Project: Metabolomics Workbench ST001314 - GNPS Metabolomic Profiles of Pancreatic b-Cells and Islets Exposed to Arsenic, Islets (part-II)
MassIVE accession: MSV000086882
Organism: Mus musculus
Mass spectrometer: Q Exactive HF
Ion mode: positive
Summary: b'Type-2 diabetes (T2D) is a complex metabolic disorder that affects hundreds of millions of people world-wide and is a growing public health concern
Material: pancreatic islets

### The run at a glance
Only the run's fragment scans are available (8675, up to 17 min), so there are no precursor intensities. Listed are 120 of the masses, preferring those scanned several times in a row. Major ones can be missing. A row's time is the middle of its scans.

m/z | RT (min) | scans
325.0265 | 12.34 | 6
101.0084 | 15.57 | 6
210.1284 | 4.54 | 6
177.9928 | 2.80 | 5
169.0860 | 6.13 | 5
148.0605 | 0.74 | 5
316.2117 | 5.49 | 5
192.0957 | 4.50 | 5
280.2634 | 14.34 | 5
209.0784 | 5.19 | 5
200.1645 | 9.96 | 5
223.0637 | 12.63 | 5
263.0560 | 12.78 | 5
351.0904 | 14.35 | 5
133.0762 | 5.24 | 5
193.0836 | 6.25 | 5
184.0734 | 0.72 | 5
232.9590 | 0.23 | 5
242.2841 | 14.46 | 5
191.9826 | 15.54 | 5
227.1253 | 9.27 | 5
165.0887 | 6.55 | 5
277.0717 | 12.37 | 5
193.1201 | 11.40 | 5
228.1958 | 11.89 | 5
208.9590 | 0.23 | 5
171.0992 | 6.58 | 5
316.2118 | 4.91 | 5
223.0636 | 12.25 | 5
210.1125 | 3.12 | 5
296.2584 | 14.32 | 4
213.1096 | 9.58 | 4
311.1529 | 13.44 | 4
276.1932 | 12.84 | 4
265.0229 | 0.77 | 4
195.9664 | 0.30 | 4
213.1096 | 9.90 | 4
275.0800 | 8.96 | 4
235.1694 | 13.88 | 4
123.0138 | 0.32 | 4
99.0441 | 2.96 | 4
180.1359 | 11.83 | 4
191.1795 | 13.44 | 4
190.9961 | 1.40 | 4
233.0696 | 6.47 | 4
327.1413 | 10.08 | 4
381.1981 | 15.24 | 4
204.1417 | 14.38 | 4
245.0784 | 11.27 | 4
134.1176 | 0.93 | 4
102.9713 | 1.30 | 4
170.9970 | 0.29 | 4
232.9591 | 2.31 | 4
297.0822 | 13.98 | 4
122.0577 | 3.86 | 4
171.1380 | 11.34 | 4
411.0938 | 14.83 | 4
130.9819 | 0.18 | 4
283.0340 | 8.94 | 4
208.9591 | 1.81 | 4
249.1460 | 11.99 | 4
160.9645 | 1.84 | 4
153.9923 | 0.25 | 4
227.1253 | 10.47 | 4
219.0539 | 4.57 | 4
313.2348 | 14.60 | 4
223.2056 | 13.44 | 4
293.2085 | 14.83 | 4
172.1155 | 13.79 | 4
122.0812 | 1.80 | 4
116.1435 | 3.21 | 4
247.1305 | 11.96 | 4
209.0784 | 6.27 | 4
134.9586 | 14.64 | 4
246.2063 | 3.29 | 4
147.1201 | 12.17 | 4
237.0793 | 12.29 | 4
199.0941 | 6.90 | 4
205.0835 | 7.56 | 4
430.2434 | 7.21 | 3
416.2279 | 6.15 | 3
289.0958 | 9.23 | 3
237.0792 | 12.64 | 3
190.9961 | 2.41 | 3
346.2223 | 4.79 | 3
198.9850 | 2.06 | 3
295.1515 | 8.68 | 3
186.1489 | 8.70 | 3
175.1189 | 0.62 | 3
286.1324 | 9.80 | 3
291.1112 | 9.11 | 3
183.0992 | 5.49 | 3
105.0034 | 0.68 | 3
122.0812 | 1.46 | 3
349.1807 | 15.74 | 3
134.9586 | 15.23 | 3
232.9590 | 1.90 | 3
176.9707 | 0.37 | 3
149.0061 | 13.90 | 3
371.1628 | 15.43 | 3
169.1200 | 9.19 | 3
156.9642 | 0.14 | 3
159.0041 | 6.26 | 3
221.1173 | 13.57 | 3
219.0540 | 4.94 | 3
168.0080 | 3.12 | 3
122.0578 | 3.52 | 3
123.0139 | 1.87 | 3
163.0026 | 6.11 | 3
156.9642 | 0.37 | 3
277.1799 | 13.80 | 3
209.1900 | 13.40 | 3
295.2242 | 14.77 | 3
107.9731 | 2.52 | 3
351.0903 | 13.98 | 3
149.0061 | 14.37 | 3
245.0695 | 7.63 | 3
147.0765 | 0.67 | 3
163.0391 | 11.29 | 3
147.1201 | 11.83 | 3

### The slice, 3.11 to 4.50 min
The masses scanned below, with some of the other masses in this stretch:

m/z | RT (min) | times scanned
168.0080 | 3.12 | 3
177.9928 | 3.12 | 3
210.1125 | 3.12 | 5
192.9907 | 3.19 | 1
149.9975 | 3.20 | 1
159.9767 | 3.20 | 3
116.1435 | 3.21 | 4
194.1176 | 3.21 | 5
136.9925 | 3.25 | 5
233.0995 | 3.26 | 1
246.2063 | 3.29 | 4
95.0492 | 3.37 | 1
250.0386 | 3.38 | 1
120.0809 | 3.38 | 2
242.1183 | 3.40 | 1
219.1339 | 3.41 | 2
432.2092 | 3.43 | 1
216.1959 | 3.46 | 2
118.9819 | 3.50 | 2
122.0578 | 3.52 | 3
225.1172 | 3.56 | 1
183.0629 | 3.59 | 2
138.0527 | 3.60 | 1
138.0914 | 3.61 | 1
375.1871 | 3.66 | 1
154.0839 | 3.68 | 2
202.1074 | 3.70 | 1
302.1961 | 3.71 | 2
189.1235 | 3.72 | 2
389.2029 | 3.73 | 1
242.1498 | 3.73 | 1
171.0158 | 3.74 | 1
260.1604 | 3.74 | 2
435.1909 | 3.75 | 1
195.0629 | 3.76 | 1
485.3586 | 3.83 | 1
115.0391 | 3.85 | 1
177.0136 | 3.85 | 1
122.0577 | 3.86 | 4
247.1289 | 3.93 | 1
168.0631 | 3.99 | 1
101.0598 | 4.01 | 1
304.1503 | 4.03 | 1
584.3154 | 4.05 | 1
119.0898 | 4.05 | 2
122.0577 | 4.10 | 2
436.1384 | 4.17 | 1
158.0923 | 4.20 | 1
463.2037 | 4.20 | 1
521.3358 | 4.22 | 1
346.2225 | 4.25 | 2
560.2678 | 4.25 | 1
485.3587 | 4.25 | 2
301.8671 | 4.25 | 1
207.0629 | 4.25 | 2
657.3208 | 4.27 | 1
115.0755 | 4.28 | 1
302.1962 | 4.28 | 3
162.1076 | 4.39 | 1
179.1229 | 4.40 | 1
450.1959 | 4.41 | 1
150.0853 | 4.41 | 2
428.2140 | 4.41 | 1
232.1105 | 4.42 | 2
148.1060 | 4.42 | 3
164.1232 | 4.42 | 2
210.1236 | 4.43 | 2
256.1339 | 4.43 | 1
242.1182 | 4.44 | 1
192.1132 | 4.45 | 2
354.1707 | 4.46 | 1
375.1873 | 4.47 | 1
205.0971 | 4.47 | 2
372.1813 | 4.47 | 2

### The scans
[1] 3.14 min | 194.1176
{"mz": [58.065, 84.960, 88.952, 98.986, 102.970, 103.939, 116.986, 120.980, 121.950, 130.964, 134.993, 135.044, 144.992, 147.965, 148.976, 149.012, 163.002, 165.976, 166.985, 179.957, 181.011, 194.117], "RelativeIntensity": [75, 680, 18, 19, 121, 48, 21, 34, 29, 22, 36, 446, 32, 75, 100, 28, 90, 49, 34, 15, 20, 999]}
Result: Neutral losses: C3H9N to 135.044. Ion formula C11H16NO2+; adduct and structure open. This scan alone may not settle the call.

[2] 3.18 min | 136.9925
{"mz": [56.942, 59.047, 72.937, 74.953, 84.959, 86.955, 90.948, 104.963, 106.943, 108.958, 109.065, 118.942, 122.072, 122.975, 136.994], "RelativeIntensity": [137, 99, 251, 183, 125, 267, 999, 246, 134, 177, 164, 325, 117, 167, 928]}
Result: Likely inorganic or metal-containing ion.

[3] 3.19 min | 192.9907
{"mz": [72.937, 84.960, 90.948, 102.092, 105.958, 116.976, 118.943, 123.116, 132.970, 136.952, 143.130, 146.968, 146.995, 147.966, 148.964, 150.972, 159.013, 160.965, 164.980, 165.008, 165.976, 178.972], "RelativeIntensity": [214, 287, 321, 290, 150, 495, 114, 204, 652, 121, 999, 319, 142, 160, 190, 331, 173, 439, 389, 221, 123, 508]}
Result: Likely inorganic or metal-containing ion.

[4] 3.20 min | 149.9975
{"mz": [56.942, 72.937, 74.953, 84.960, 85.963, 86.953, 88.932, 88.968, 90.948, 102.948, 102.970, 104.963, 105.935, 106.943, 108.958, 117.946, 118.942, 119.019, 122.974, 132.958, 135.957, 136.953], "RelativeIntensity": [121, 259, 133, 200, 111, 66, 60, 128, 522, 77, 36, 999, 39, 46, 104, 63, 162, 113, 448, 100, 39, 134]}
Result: Likely inorganic or metal-containing ion.

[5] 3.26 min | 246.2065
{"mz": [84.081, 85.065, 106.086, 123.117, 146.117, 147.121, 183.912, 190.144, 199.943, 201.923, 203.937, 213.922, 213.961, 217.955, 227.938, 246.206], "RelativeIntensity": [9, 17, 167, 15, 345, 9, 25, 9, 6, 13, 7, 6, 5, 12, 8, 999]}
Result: Likely formula C13H27NO3 ([M+H]+, ion C13H28NO3+).
Structure candidates for C13H27NO3 [M+H]+, most likely first: CC(C)(O)CON1C(C)(C)CC(O)CC1(C)C, p=0.18 | CC1(C)CC(O)CC(C)(C)N1CCOCCO (in silico), p=0.11 | CC1(C)CC(O)CC(C)(C)N1C(C)(O)CCO, p=0.05 | not listed, p=0.66

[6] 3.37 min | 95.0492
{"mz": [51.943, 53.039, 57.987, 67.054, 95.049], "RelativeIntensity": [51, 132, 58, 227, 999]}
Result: Ion formula C6H7O+; adduct and structure open.

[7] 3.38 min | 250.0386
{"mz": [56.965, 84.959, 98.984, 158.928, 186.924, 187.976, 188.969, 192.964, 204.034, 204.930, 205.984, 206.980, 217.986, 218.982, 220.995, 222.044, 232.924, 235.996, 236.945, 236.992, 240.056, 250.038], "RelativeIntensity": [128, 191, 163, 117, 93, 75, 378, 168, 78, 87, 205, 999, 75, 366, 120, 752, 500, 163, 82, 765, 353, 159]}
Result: Likely inorganic or metal-containing ion.

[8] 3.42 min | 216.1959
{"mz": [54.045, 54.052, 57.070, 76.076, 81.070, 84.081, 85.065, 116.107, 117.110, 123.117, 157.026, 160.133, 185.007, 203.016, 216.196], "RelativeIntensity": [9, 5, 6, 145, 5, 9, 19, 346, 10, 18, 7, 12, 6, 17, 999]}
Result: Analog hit: 4-Hydroxy-1-(2-hydroxyethyl)-2,2,6,6-tetramethylpiperidine | CC1(C)CC(O)CC(C)(C)N1CCO | [M+H]+ | delta +14.0157 | +CH2. 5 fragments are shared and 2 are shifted. That gives C12H25NO2 ([M+H]+). The scaffold is a hypothesis.

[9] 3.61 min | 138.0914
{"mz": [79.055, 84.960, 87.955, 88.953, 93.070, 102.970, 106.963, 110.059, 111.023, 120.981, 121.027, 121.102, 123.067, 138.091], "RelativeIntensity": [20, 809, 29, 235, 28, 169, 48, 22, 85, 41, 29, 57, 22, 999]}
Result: Tentative composition C8H12NO+. This ion alone may not settle the call.

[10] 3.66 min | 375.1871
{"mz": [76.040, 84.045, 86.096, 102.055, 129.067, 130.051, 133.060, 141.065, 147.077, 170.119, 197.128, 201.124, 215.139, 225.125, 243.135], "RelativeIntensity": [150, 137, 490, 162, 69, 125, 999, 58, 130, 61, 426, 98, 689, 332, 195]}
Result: Likely formula C15H26N4O7 ([M+H]+, ion C15H27N4O7+). Class: Polypeptides.
Structure candidates for C15H26N4O7 [M+H]+, most likely first: Glu-Leu-Asn, CC(C)CC(NC(=O)C(N)CCC(=O)O)C(=O)NC(CC(N)=O)C(=O)O, p=0.10 | Glu-Ile-Asn, CCC(C)C(NC(=O)C(N)CCC(=O)O)C(=O)NC(CC(N)=O)C(=O)O, p=0.06 | not listed, p=0.84

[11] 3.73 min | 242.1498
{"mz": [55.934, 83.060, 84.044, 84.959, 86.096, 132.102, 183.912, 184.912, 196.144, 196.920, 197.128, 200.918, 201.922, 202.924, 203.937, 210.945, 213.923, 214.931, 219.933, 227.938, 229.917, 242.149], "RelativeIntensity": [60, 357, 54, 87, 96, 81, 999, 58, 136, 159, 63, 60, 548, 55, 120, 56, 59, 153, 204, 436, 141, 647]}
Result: Neutral losses: CH2O2 to 196.144. Ion formula C11H20N3O3+; adduct and structure open. This ion alone may not settle the call. Some main peaks are unassigned, so the spectrum may be mixed.

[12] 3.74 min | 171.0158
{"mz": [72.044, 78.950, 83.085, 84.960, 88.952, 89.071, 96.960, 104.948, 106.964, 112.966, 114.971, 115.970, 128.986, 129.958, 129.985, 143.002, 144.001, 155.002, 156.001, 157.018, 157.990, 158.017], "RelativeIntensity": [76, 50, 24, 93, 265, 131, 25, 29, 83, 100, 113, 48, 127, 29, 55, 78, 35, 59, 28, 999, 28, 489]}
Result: Unknown.

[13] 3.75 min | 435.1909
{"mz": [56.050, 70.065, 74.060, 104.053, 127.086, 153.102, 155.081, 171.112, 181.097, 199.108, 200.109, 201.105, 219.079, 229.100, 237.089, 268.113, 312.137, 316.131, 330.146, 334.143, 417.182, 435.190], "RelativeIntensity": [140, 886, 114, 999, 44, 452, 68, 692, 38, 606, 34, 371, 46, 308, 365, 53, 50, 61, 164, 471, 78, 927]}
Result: Likely formula C17H30N4O7S ([M+H]+, ion C17H31N4O7S+). Class: Polypeptides.
Structure candidates for C17H30N4O7S [M+H]+, most likely first: CSCCC(NC(=O)C1CCCN1C(=O)C(N)C(C)O)C(=O)NC(CO)C(=O)O (in silico), p=0.22 | not listed, p=0.78

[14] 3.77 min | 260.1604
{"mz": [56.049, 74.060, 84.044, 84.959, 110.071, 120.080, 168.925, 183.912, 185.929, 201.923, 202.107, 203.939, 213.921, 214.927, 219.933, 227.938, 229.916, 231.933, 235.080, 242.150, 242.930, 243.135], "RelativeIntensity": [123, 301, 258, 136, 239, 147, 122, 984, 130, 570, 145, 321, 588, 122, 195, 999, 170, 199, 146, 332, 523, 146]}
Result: Neutral losses: H2O to 242.150. Ion formula C11H22N3O4+; adduct and structure open. This scan alone may not settle the call. Some main peaks are unassigned, so the spectrum may be mixed.

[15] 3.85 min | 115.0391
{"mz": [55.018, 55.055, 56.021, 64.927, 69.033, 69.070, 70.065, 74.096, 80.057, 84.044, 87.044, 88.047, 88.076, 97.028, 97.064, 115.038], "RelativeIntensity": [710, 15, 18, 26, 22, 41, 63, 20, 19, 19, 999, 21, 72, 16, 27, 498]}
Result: Ion formula C5H7O3+; adduct and structure open.
Structure candidates for C5H8O4 [M+H-H2O]+, most likely first: Glutaric acid, O=C(O)CCCC(=O)O, p=0.18 | 4-Methoxy-4-oxobutanoic acid, COC(=O)CCC(=O)O, p=0.05 | not listed, p=0.77

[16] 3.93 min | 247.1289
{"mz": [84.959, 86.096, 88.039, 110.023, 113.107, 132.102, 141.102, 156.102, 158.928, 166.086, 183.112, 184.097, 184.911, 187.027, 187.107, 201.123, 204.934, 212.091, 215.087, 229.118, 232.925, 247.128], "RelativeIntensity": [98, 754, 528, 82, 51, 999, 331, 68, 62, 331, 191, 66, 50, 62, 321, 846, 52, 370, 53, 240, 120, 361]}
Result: Neutral losses: H2O to 229.118, H2O + NH3 to 212.091, CH2O2 to 201.123, C2H4O2 to 187.107. Likely formula C10H18N2O5 ([M+H]+, ion C10H19N2O5+). Class: Carboxylic acids and derivatives.

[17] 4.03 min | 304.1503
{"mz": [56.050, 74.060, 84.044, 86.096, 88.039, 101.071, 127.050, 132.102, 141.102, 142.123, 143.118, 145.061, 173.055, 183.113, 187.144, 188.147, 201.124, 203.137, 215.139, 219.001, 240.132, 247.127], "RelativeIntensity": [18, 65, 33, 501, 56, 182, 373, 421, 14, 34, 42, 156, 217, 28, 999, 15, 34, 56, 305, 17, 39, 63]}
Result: Likely formula C12H21N3O6 ([M+H]+, ion C12H22N3O6+).
Structure candidates for C12H21N3O6 [M+H]+, most likely first: Gly-Asp-Leu, CC(C)CC(NC(=O)C(CC(=O)O)NC(=O)CN)C(=O)O, p=0.07 | Gly-Asp-Ile, CCC(C)C(NC(=O)C(CC(=O)O)NC(=O)CN)C(=O)O, p=0.05 | not listed, p=0.88

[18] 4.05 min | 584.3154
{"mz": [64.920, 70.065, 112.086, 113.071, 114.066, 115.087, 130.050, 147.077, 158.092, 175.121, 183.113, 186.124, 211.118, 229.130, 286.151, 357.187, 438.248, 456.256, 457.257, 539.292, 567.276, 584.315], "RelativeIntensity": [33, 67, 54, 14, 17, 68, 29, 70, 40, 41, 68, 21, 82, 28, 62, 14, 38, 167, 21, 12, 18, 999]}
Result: Likely formula C24H41N9O8 ([M+H]+, ion C24H42N9O8+).
Structure candidates for C24H41N9O8 [M+H]+, most likely first: CC(NC(=O)C(NC(=O)C1CCC(=O)N1)C(C)C)C(=O)NC(CCCNC(=N)N)C(=O)NC(CCC(N)=O)C(=O)O (in silico), p=0.15 | not listed, p=0.85

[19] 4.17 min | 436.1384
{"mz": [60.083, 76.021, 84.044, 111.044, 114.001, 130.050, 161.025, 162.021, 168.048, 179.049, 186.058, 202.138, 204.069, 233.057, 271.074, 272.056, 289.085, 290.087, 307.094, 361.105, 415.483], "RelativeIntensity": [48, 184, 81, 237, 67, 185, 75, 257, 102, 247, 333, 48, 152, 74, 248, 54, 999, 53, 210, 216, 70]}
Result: Likely formula C16H25N3O9S ([M+H]+, ion C16H26N3O9S+).

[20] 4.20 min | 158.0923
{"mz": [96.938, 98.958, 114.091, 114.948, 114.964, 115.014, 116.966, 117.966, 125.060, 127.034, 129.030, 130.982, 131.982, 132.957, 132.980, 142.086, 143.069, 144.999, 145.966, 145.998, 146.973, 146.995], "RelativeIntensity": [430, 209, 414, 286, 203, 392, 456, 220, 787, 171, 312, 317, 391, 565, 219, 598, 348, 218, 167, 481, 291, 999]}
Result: Not annotated.

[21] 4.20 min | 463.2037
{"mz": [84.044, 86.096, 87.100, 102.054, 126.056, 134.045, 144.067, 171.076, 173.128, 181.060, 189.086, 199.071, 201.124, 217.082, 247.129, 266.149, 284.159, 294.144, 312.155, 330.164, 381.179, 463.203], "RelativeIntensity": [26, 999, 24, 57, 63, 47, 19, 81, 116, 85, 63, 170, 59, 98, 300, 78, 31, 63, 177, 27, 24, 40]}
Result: Likely formula C18H30N4O10 ([M+H]+, ion C18H31N4O10+). Class: Polypeptides.
Structure candidates for C18H30N4O10 [M+H]+, most likely first: CC(C)CC(NC(=O)C(CO)NC(=O)C(N)CCC(=O)O)C(=O)NC(CC(=O)O)C(=O)O (in silico), p=0.13 | not listed, p=0.87

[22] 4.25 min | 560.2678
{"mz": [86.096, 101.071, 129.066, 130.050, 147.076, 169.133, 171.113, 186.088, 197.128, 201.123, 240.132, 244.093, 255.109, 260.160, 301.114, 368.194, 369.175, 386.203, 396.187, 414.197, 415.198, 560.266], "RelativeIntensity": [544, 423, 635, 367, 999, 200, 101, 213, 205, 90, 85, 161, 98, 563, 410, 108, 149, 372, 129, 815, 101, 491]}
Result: Likely formula C22H37N7O10 ([M+H]+, ion C22H38N7O10+).

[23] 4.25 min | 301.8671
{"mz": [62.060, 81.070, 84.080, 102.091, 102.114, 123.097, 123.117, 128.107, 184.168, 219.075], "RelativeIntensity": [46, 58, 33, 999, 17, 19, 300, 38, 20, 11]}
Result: No confident match or formula.

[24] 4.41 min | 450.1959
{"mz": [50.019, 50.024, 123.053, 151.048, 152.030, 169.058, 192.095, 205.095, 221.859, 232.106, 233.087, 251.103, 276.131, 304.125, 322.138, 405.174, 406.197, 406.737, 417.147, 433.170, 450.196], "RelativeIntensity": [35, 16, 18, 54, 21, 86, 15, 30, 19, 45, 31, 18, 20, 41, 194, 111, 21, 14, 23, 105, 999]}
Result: Likely formula C18H29N5O7 ([M+Na]+, ion C18H29N5NaO7+). Class: Polypeptides. This ion alone may not settle the call.

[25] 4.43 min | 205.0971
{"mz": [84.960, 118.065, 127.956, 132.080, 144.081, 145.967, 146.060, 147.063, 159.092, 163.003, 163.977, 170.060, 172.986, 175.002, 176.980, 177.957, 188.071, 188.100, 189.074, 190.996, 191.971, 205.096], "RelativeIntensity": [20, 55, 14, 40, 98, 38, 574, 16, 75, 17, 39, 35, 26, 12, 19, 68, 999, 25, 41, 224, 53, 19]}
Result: [M+H]+, C11H12N2O2, NC(Cc1c[nH]c2ccccc12)C(=O)O, Tryptophan [level 2] Could also be O=C(O)CNCc1c[nH]c2ccccc12. Belongs to Organoheterocyclic compounds > Indoles and derivatives.

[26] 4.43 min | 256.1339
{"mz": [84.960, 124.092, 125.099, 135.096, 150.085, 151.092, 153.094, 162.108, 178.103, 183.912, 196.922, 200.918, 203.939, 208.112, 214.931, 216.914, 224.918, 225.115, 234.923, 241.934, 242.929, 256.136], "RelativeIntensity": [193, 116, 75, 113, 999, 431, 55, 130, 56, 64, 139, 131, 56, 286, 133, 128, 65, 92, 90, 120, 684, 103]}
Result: Neutral losses: C5H8O4 to 124.092.

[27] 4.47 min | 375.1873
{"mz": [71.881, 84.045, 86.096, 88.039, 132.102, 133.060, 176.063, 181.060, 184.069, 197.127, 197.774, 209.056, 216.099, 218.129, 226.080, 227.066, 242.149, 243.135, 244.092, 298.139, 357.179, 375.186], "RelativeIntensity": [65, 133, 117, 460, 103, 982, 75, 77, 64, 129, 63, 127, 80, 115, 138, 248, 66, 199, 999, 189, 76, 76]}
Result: Likely formula C15H26N4O7 ([M+H]+, ion C15H27N4O7+).
Structure candidates for C15H26N4O7 [M+H]+, most likely first: Asp-Gln-Leu, CC(C)CC(NC(=O)C(CCC(N)=O)NC(=O)C(N)CC(=O)O)C(=O)O, p=0.09 | Asp-Gln-Ile, CCC(C)C(NC(=O)C(CCC(N)=O)NC(=O)C(N)CC(=O)O)C(=O)O, p=0.04 | not listed, p=0.87

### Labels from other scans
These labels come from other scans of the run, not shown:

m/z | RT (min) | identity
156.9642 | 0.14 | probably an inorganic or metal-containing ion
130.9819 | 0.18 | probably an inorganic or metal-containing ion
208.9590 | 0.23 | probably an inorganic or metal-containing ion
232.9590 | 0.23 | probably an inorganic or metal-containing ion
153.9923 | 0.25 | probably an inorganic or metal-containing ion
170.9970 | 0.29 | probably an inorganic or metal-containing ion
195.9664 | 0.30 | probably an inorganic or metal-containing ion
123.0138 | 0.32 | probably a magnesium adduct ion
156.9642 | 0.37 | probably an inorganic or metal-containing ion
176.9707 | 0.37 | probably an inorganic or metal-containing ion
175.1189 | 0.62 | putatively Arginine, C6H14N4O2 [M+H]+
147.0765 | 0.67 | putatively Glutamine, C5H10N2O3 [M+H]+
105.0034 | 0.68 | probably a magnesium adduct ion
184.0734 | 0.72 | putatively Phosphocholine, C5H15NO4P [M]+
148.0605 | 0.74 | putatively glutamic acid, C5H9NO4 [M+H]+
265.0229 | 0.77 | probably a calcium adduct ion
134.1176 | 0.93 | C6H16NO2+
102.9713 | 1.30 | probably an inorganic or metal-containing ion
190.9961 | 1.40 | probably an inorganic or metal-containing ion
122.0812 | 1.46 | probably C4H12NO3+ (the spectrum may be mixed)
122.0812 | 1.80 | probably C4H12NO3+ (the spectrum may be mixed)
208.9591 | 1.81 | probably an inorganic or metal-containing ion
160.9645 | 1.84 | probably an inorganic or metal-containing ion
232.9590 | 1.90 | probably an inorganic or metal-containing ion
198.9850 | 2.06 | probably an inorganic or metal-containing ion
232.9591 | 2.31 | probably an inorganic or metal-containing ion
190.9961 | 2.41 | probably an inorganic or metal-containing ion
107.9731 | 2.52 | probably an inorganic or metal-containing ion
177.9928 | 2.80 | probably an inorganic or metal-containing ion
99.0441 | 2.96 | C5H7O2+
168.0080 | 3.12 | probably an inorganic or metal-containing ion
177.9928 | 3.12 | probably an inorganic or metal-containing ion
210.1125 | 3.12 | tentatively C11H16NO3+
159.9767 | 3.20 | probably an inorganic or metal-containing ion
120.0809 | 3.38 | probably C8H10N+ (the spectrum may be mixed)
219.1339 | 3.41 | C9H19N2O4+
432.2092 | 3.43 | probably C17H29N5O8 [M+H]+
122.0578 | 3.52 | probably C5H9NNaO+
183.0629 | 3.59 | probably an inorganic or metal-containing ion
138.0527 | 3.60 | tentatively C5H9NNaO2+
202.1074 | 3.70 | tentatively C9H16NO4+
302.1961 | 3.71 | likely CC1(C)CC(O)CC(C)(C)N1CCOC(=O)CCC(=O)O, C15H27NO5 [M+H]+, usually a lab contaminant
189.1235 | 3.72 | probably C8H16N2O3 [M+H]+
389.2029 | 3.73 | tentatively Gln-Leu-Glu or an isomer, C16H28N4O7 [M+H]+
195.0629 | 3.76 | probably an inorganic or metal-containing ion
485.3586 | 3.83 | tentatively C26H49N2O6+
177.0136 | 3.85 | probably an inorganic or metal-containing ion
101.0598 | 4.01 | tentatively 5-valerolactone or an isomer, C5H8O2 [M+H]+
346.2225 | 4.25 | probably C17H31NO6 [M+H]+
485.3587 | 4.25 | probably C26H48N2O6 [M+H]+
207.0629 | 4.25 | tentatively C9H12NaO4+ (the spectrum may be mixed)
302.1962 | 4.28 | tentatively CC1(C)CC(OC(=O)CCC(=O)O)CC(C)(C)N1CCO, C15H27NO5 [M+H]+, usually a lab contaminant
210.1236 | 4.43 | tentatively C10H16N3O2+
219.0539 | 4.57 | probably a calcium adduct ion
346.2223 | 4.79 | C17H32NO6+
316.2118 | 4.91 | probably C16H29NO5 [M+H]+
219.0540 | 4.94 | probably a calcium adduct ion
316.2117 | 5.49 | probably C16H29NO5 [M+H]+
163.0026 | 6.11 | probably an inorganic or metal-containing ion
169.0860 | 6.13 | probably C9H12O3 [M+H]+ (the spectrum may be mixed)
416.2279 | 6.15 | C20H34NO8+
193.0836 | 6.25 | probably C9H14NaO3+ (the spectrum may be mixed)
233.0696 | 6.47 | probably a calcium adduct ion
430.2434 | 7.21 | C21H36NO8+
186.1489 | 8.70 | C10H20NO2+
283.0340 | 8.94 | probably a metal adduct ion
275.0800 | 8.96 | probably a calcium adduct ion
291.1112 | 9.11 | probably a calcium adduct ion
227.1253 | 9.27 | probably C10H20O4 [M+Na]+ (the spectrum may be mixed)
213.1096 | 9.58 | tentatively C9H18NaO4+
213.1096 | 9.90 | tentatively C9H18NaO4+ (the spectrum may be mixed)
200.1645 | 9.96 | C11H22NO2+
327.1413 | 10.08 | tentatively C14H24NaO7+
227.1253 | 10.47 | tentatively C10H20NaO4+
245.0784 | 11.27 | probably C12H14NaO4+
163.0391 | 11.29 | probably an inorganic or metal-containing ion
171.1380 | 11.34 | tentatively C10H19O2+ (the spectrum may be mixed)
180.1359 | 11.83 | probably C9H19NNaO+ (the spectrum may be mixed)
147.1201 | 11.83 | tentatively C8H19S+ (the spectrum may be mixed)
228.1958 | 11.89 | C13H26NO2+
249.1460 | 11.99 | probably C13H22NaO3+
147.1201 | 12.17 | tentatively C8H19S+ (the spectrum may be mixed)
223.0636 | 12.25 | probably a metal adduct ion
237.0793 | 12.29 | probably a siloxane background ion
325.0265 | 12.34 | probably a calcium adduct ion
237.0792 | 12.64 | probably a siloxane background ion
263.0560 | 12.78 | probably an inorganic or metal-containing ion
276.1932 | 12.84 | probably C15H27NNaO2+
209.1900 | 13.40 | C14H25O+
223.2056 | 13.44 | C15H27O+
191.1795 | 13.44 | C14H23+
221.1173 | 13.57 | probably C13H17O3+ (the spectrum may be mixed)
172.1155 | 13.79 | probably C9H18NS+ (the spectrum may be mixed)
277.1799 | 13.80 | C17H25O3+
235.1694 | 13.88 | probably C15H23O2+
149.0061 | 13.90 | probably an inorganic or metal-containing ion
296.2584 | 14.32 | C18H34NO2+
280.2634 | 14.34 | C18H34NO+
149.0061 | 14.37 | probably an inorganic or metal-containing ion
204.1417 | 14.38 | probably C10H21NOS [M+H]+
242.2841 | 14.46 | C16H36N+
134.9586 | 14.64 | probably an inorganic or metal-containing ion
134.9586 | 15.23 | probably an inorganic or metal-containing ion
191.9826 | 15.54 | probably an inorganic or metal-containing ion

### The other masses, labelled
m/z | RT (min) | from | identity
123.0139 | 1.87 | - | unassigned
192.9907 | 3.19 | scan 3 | probably an inorganic or metal-containing ion
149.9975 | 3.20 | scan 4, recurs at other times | probably an inorganic or metal-containing ion (perhaps background, or a peak's tail)
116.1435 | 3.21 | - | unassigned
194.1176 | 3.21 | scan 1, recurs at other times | probably C11H16NO2+ (perhaps background, or a peak's tail)
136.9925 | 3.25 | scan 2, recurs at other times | probably an inorganic or metal-containing ion (perhaps background, or a peak's tail)
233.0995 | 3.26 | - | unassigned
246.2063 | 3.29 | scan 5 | probably C13H27NO3 [M+H]+
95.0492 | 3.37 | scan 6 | C6H7O+
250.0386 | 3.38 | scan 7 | probably an inorganic or metal-containing ion
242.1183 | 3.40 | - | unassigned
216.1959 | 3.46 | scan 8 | probably C12H25NO2 [M+H]+
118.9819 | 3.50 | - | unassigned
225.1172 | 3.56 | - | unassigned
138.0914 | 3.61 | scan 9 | tentatively C8H12NO+
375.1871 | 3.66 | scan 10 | probably C15H26N4O7 [M+H]+
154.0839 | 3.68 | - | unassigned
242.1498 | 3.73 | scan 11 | probably C11H20N3O3+ (the spectrum may be mixed)
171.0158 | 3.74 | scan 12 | unassigned
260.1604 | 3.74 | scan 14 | probably C11H22N3O4+ (the spectrum may be mixed)
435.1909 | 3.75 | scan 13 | probably C17H30N4O7S [M+H]+
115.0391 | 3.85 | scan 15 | C5H7O3+
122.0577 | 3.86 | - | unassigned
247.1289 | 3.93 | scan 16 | probably C10H18N2O5 [M+H]+
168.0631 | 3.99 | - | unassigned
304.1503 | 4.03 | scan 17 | probably C12H21N3O6 [M+H]+
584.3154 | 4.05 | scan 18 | probably C24H41N9O8 [M+H]+
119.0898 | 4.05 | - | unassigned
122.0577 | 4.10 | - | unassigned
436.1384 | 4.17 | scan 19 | probably C16H25N3O9S [M+H]+
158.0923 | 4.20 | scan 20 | unassigned
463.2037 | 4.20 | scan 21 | probably C18H30N4O10 [M+H]+
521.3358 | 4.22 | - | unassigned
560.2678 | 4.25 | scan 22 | probably C22H37N7O10 [M+H]+
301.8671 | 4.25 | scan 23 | unassigned
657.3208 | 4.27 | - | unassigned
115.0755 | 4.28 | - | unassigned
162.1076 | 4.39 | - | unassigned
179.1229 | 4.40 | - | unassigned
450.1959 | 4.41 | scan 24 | probably C18H29N5O7 [M+Na]+
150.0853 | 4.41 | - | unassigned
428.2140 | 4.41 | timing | probably [M+H]+ of the molecule that gives 450.1959 (C18H29N5O7)
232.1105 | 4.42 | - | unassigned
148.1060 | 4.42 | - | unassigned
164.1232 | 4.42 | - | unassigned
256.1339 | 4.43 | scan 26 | unassigned
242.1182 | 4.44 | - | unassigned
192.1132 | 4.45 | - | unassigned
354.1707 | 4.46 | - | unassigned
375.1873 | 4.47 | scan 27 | probably C15H26N4O7 [M+H]+
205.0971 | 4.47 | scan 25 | putatively Tryptophan or an isomer, C11H12N2O2 [M+H]+
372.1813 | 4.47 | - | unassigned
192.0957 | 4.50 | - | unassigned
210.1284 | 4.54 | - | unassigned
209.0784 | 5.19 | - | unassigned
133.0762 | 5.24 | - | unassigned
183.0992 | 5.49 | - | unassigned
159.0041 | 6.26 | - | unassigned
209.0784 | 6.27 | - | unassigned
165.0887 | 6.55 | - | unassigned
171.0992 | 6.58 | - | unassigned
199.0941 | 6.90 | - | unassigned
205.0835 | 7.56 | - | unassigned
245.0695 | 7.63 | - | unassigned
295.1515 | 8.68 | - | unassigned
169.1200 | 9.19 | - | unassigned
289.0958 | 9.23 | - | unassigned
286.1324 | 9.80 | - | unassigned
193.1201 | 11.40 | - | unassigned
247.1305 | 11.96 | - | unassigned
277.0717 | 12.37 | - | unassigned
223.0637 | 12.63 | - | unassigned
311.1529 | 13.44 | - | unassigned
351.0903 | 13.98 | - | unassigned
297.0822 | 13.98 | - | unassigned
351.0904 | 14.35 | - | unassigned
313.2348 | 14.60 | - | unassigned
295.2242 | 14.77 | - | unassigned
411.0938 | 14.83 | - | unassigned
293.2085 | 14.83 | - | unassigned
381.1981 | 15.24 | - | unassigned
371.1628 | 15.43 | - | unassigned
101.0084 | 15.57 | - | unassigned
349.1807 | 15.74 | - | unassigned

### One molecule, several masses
- At 4.41 min, 2 masses probably come from one molecule, C18H29N5O7: 450.1959 [M+Na]+ and 428.2140 [M+H]+.